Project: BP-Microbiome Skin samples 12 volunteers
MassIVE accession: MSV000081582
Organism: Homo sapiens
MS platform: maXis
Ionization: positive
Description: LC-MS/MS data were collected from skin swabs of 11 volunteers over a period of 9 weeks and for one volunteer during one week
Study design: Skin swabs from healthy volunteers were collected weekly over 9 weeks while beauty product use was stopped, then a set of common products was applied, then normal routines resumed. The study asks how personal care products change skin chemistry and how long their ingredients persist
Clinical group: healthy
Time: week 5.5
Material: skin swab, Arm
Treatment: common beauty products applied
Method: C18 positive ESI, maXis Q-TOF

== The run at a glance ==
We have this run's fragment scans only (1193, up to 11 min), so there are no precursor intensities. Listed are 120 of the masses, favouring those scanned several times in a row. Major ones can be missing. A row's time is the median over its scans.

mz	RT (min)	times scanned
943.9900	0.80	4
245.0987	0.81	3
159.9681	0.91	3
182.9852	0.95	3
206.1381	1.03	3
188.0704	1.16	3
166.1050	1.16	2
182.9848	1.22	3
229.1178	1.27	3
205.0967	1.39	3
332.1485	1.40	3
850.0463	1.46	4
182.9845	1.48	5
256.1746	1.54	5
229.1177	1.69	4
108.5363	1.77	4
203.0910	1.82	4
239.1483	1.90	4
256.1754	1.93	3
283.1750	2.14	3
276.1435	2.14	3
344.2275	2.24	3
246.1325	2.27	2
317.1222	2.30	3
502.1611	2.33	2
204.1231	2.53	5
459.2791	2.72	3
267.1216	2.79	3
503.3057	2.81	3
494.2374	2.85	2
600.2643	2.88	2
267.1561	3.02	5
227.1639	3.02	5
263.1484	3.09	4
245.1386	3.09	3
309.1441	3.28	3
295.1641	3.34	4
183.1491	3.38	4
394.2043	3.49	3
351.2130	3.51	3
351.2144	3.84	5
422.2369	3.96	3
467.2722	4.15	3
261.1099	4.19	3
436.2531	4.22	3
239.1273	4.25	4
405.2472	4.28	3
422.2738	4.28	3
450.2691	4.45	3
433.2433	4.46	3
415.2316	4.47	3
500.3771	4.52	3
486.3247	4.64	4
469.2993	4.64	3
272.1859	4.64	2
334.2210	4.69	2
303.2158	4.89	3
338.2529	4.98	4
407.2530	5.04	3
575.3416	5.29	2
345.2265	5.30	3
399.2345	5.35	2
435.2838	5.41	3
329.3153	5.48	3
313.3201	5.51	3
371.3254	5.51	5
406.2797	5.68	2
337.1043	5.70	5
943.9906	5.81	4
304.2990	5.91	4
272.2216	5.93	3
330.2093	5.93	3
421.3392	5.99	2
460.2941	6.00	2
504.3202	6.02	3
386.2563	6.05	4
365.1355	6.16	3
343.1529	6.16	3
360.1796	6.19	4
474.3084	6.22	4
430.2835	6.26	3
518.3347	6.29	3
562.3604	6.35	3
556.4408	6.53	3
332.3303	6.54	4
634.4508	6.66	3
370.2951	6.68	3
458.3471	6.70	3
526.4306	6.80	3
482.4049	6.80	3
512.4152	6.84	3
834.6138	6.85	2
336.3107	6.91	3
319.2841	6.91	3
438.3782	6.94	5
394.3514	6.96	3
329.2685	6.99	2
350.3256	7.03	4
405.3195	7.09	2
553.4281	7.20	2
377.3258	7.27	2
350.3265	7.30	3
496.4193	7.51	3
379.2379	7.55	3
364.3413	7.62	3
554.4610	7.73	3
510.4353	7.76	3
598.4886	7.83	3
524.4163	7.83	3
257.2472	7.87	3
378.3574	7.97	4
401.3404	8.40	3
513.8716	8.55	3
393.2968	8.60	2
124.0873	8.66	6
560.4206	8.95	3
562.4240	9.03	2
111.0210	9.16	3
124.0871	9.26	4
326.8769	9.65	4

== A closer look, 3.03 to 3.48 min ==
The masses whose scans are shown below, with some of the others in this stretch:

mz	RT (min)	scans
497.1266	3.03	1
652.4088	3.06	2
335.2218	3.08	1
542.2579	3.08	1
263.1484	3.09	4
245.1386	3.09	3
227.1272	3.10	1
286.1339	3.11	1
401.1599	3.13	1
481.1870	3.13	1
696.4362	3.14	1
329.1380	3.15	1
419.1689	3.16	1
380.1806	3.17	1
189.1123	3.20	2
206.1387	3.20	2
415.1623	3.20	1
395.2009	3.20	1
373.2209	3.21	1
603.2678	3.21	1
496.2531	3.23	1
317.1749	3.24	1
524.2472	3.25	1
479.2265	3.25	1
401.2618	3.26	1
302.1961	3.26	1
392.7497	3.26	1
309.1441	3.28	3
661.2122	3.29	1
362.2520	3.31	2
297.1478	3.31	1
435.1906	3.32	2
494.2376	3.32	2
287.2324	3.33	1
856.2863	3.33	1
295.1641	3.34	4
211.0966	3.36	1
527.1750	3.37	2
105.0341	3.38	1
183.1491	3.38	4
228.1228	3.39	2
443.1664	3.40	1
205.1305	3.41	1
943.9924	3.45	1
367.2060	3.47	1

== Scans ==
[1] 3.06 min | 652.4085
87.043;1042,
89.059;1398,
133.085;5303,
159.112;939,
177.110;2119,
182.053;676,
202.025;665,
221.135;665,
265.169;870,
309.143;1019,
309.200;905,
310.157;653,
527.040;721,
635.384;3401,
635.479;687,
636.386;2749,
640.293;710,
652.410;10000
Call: Likely HO-PEG14-OH, OCCOCCOCCOCCOCCOCCOCCOCCOCCOCCOCCOCCOCCOCCO (C28H58O15, [M+NH4]+). Estimated probability 0.85. Class: Organooxygen compounds.
Peak formulas, by exact mass:
87.043 C4H7O2+
89.059 C4H9O2+
133.085 C6H13O3+
177.110 C8H17O4+
310.157 C23H20N+
635.384 C28H59O15+ loss of NH3
652.410 C28H62NO15+ (precursor)
Candidates for C28H58O15 [M+NH4]+, with the chance of each:
HO-PEG14-OH, OCCOCCOCCOCCOCCOCCOCCOCCOCCOCCOCCOCCOCCOCCO: 0.85
something else: 0.15

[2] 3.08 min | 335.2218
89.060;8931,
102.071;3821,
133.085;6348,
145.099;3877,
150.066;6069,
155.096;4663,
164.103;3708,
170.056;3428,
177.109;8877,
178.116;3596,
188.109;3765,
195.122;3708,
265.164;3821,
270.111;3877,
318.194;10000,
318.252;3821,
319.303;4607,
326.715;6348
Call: Best ion formula, uncertain: C20H31O4+. This scan alone may not settle the call. Some main peaks are unassigned, so the spectrum may be mixed.

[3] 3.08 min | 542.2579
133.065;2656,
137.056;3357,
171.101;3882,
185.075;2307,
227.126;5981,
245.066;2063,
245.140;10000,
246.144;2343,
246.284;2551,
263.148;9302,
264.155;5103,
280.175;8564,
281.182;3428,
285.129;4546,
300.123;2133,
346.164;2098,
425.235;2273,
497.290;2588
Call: Best ion formula, uncertain: C26H40NO11+. This scan alone may not settle the call. Estimated probability 0.85.
Peak formulas, by exact mass:
133.065 C9H9O+
171.101 C9H15O3+
227.126 C12H19O4+
245.066 C10H13O7+
245.140 C12H21O5+
263.148 C12H23O6+
280.175 C12H26NO6+
285.129 C21H17O+
346.164 C19H24NO5+

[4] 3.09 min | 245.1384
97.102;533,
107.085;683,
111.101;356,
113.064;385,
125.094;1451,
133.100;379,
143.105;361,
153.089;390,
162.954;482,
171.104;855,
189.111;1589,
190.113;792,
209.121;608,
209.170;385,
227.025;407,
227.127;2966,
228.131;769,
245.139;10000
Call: Best ion formula, uncertain: C12H21O5+. This scan alone may not settle the call.

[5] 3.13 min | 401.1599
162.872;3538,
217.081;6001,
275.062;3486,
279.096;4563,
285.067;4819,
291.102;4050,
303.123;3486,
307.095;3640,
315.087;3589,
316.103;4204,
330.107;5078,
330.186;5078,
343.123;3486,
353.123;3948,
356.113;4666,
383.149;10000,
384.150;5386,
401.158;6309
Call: Best ion formula, uncertain: C22H25O7+. This scan alone may not settle the call. Some main peaks are unassigned, so the spectrum may be mixed.

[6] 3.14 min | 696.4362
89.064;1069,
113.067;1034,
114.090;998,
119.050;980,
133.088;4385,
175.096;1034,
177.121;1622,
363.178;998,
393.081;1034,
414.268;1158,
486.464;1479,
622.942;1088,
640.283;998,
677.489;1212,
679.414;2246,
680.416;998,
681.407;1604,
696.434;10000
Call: Best ion formula, uncertain: C30H66NO16+. This scan alone may not settle the call.

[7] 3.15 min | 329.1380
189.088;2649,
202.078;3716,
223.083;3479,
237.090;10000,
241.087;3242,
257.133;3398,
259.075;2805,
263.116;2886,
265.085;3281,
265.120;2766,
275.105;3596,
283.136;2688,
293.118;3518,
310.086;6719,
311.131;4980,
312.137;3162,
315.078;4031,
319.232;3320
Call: Ion formula C19H21O5+; adduct and structure open. Some main peaks are unassigned, so the spectrum may be mixed.

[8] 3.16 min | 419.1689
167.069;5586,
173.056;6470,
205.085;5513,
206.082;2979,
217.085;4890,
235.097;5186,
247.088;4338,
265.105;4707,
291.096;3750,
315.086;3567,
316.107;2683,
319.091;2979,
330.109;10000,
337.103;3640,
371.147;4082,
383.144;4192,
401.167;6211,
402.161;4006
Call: Tentatively syringaresinol, COc1cc(C2OCC3C(c4cc(OC)c(O)c(OC)c4)OCC23)cc(OC)c1O (C22H26O8, [M+H]+).

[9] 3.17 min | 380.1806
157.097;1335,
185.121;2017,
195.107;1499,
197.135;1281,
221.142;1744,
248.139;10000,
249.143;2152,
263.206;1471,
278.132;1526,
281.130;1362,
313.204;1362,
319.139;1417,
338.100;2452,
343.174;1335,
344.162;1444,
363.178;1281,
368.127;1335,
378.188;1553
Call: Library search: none. No formula scored well. Mass differences fit C5H8O4 to 248.139.

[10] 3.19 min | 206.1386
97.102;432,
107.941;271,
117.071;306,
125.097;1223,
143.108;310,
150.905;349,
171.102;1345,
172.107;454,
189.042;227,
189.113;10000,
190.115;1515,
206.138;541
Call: Likely Azelaic acid, O=C(O)CCCCCCCC(=O)O (C9H16O4, [M+NH4]+). Estimated probability 0.85. Class: Fatty Acyls.
Peak formulas, by exact mass:
97.102 C7H13+
125.097 C8H13O+
171.102 C9H15O3+ loss of H2O + NH3
189.113 C9H17O4+ loss of NH3
206.138 C9H20NO4+ (precursor)
Candidates for C9H16O4 [M+NH4]+, with the chance of each:
Azelaic acid, O=C(O)CCCCCCCC(=O)O: 0.85
something else: 0.15

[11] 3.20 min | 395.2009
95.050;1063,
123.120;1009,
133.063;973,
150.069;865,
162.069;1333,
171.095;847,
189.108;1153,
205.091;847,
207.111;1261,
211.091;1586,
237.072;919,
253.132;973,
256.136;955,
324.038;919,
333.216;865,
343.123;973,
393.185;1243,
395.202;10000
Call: Best ion formula, uncertain: C19H32NaO7+. This ion alone may not settle the call.

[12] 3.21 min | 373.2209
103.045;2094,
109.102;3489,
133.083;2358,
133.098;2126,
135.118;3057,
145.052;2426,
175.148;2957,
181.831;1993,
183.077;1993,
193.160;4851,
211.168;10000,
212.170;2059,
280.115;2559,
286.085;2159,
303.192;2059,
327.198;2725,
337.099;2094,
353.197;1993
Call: Likely formula C19H32O7 ([M+H]+, ion C19H33O7+). Some main peaks are unassigned, so the spectrum may be mixed.

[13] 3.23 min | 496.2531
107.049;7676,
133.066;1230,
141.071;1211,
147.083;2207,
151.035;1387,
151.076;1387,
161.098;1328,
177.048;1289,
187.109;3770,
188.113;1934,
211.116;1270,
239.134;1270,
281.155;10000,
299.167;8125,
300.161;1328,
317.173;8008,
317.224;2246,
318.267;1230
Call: Ion formula C25H38NO9+; adduct and structure open. Estimated probability 0.92.
Peak formulas, by exact mass:
107.049 C7H7O+
133.066 C9H9O+
141.071 C11H9+
151.076 C9H11O2+
211.116 C8H19O6+
300.161 C18H22NO3+
317.173 C19H25O4+
317.224 C24H29+

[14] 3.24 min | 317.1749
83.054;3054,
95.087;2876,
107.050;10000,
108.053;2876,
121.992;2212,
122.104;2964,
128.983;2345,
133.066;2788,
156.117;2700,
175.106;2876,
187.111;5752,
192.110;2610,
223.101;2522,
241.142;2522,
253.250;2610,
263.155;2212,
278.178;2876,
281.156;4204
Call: Best ion formula, uncertain: C19H25O4+. Some main peaks are unassigned, so the spectrum may be mixed.

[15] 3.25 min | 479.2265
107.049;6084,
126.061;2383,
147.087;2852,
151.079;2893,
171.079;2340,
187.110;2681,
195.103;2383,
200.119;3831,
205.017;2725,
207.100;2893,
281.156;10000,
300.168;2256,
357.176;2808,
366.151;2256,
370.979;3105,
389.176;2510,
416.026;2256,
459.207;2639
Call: Best ion formula, uncertain: C25H35O9+. This scan alone may not settle the call. Some main peaks are unassigned, so the spectrum may be mixed.

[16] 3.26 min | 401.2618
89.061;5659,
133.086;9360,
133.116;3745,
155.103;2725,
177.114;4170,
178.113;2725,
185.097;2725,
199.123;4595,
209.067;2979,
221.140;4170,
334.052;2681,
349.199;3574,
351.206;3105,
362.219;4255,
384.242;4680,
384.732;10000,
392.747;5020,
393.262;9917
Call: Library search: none. No formula scored well. Low-mass fragments fit 89.061 C4H9O2+.

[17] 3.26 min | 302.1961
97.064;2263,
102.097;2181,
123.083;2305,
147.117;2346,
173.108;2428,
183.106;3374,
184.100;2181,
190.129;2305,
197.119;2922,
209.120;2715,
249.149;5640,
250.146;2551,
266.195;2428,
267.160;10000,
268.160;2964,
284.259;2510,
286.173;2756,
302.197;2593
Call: Best ion formula, uncertain: C15H28NO5+. Some main peaks are unassigned, so the spectrum may be mixed.

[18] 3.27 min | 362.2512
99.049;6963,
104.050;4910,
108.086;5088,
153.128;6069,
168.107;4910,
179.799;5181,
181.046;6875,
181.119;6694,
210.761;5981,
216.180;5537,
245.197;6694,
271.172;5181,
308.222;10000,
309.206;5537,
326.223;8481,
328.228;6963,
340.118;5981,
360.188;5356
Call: Best ion formula, uncertain: C18H36NO6+. This scan alone may not settle the call. Some main peaks are unassigned, so the spectrum may be mixed.

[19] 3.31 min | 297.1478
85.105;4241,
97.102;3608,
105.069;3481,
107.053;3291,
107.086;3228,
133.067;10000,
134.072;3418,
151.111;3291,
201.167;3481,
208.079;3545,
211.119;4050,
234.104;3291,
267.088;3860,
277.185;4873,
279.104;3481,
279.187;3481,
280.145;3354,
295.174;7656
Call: Best ion formula, uncertain: C19H21O3+. This scan alone may not settle the call. Some main peaks are unassigned, so the spectrum may be mixed.

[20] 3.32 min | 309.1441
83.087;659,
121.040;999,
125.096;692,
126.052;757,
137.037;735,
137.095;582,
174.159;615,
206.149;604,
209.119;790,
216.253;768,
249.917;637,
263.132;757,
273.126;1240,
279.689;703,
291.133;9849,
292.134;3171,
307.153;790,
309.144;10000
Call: Likely formula C15H20N2O5 ([M+H]+, ion C15H21N2O5+). This scan alone may not settle the call. Estimated probability 0.78.
Peak formulas, by exact mass:
121.040 C6H5N2O+
125.096 C8H13O+
137.095 C9H13O+
209.119 C12H17O3+
291.133 C15H19N2O4+ loss of H2O
309.144 C15H21N2O5+ (precursor)

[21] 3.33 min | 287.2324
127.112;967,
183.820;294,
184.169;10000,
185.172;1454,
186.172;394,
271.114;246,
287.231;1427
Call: Likely carboxymethyl-dimethyl-[3-(octanoylamino)propyl]azanium, CCCCCCCC(=O)NCCC[N+](C)(C)CC(=O)[O-] (C15H30N2O3, [M+H]+). This scan alone may not settle the call. Estimated probability 0.72.
Peak formulas, by exact mass:
127.112 C8H15O+
184.169 C11H22NO+
287.231 C15H31N2O3+ (precursor)
Candidates for C15H30N2O3 [M+H]+, with the chance of each:
carboxymethyl-dimethyl-[3-(octanoylamino)propyl]azanium, CCCCCCCC(=O)NCCC[N+](C)(C)CC(=O)[O-]: 0.72
something else: 0.28

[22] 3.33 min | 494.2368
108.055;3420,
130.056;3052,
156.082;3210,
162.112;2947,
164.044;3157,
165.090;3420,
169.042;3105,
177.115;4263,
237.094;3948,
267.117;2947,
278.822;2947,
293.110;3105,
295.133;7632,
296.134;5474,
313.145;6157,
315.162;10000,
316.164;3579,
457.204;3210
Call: Ion formula C25H36NO9+; adduct and structure open. This scan alone may not settle the call. Estimated probability 0.96.
Peak formulas, by exact mass:
162.112 C7H16NO3+
165.090 C10H13O2+
237.094 C9H17O7+
267.117 C21H15+
296.134 C11H22NO8+
313.145 C19H21O4+
315.162 C12H27O9+

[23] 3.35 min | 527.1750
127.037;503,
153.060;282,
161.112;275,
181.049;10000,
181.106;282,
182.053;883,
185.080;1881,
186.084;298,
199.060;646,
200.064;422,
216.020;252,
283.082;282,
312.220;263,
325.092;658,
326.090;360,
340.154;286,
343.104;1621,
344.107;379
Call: [M+H]+ of C24H30O13; a weak lead is COc1cc(C(=O)OCC2OC(Oc3cc(OC)c(OC)c(OC)c3)C(O)C(O)C2O)cc(OC)c1O or something close to it. Estimated probability 0.52. Class: Tannins.
Peak formulas, by exact mass:
181.049 C9H9O4+
185.080 C9H13O4+
199.060 C9H11O5+
325.092 C15H17O8+
343.104 C15H19O9+
Candidates for C24H30O13 [M+H]+, with the chance of each:
COc1cc(C(=O)OCC2OC(Oc3cc(OC)c(OC)c(OC)c3)C(O)C(O)C2O)cc(OC)c1O: 0.12
COc1cc(OC)c(OC2OC(COC(=O)c3cc(OC)c(O)c(OC)c3)C(O)C(O)C2O)c(OC)c1 (in silico): 0.04
something else: 0.84

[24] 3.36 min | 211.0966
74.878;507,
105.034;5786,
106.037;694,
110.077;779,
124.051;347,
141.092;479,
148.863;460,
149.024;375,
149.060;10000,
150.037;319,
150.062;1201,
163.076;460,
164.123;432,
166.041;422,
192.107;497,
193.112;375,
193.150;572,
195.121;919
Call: Likely 2-(2-Hydroxyethoxy)ethyl benzoate, O=C(OCCOCCO)c1ccccc1 (C11H14O4, [M+H]+). Estimated probability 0.77. Class: Benzene and substituted derivatives. This scan alone may not settle the call.
Peak formulas, by exact mass:
105.034 C7H5O+ benzoyl
141.092 C8H13O2+ loss of C3H2O2
149.060 C9H9O2+ loss of C2H6O2
163.076 C10H11O2+ loss of CH4O2
Candidates for C11H14O4 [M+H]+, with the chance of each:
2-(2-Hydroxyethoxy)ethyl benzoate, O=C(OCCOCCO)c1ccccc1: 0.77
something else: 0.23

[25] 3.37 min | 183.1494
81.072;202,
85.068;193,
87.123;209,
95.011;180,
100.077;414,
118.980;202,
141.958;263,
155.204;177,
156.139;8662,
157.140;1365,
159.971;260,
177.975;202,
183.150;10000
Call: Likely formula C10H18N2O ([M+H]+, ion C10H19N2O+). This scan alone may not settle the call. Estimated probability 0.89.
Peak formulas, by exact mass:
156.139 C9H18NO+ loss of HCN
183.150 C10H19N2O+ (precursor)

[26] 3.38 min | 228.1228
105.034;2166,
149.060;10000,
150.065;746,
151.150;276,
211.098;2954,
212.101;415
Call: Appears at about the same time as scan 24, and the two masses fit one molecule, C11H14O4, as [M+H]+ there and [M+NH4]+ here. Likely 2-(2-Hydroxyethoxy)ethyl benzoate, O=C(OCCOCCO)c1ccccc1 (C11H14O4, [M+NH4]+). Estimated probability 0.81. Class: Benzene and substituted derivatives.
Peak formulas, by exact mass:
105.034 C7H5O+ benzoyl
149.060 C9H9O2+
211.098 C11H15O4+ loss of NH3
Candidates for C11H14O4 [M+NH4]+, with the chance of each:
2-(2-Hydroxyethoxy)ethyl benzoate, O=C(OCCOCCO)c1ccccc1: 0.81
something else: 0.19

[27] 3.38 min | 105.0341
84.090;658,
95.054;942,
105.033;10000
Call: Best ion formula, uncertain: C7H5O+. May be an in-source fragment.

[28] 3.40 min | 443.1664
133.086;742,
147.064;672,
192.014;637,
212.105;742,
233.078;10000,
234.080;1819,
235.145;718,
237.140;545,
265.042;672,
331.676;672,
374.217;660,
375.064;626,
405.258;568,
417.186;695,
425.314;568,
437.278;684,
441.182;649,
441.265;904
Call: Comes out with scan 24, and together they fit one molecule, C11H14O4, as [M+H]+ there and [2M+Na]+ here. Likely 2-(2-Hydroxyethoxy)ethyl benzoate, O=C(OCCOCCO)c1ccccc1 (C11H14O4, [2M+Na]+). Estimated probability 0.78. Class: Benzene and substituted derivatives. This ion alone may not settle the call.
Peak formulas, by exact mass:
133.086 C6H13O3+
147.064 C6H11O4+
233.078 C11H14NaO4+

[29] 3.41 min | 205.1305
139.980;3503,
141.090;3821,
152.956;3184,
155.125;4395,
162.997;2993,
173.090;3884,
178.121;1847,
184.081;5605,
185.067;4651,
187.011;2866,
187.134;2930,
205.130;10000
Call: Elutes with scan 25, and together they fit one molecule, C10H18N2O, as [M+H]+ there and [M+Na]+ here. So this ion is probably C10H18N2NaO+.

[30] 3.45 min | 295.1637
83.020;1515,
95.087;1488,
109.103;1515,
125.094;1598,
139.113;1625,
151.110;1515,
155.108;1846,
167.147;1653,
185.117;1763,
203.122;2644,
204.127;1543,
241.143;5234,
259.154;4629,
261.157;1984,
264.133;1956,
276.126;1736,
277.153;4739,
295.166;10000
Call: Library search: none. No formula scored well. Mass differences fit H2O to 277.153. Low-mass fragments fit 155.108 C9H15O2+, 95.087 C7H11+.

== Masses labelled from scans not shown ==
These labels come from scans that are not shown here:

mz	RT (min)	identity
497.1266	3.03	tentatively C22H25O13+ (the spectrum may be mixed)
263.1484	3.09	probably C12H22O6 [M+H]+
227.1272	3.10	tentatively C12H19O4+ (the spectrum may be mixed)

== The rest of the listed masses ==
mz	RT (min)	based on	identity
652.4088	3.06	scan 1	likely HO-PEG14-OH, C28H58O15 [M+NH4]+, usually a lab contaminant
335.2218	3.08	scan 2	tentatively C20H31O4+ (the spectrum may be mixed)
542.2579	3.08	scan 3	tentatively C26H40NO11+
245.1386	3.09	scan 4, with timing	probably [M+H-H2O]+ of the molecule that gives 263.1484 (C12H22O6)
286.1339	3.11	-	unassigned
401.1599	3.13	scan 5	tentatively C22H25O7+ (the spectrum may be mixed)
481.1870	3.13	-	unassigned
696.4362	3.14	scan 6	tentatively C30H66NO16+
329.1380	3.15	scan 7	probably C19H21O5+ (the spectrum may be mixed)
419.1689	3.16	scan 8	tentatively syringaresinol, C22H26O8 [M+H]+
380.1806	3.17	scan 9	unassigned
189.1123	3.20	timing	probably [M+H]+ of the molecule that gives 206.1387 (likely Azelaic acid)
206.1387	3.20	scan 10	likely Azelaic acid, C9H16O4 [M+NH4]+
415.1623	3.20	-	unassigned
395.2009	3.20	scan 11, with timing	probably [M+Na]+ of the molecule that gives 373.2209 (C19H32O7)
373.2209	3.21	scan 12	probably C19H32O7 [M+H]+ (the spectrum may be mixed)
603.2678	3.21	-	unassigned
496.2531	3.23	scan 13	C25H38NO9+
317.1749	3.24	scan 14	tentatively C19H25O4+ (the spectrum may be mixed)
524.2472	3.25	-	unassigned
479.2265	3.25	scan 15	tentatively C25H35O9+ (the spectrum may be mixed)
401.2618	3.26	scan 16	unassigned
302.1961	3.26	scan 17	tentatively C15H28NO5+ (the spectrum may be mixed)
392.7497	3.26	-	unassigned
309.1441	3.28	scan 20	probably C15H20N2O5 [M+H]+
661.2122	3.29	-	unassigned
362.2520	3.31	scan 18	tentatively C18H36NO6+ (the spectrum may be mixed)
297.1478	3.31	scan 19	tentatively C19H21O3+ (the spectrum may be mixed)
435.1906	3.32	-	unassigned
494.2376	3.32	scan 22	probably C25H36NO9+
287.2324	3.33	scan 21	likely carboxymethyl-dimethyl-[3-(octanoylamino)propyl]azanium, C15H30N2O3 [M+H]+, usually a lab contaminant
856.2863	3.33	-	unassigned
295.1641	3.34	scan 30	unassigned
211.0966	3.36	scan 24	likely 2-(2-Hydroxyethoxy)ethyl benzoate, C11H14O4 [M+H]+, usually a lab contaminant
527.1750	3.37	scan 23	tentatively COc1cc(C(=O)OCC2OC(Oc3cc(OC)c(OC)c(OC)c3)C(O)C(O)C2O)cc(OC)c1O or an isomer, C24H30O13 [M+H]+
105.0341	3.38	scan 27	tentatively C7H5O+
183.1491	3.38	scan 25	probably C10H18N2O [M+H]+
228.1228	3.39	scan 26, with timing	probably [M+NH4]+ of the molecule that gives 211.0966 (likely 2-(2-Hydroxyethoxy)ethyl benzoate), usually a lab contaminant
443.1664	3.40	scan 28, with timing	probably [2M+Na]+ of the molecule that gives 211.0966 (likely 2-(2-Hydroxyethoxy)ethyl benzoate), usually a lab contaminant
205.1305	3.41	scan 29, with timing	probably [M+Na]+ of the molecule that gives 183.1491 (C10H18N2O)
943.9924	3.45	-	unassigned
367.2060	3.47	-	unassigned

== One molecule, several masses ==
- At 3.09 min, 2 masses probably come from one molecule, C12H22O6: 263.1484 [M+H]+ and 245.1386 [M+H-H2O]+.
- At 3.20 min, 2 masses probably come from one molecule, likely Azelaic acid (C9H16O4): 206.1387 [M+NH4]+ and 189.1123 [M+H]+.
- At 3.21 min, 2 masses probably come from one molecule, C19H32O7: 373.2209 [M+H]+ and 395.2009 [M+Na]+.
- At 3.36 min, 3 masses probably come from one molecule, likely 2-(2-Hydroxyethoxy)ethyl benzoate (C11H14O4), usually a lab contaminant: 211.0966 [M+H]+, 228.1228 [M+NH4]+ and 443.1664 [2M+Na]+.
- At 3.38 min, 2 masses probably come from one molecule, C10H18N2O: 183.1491 [M+H]+ and 205.1305 [M+Na]+.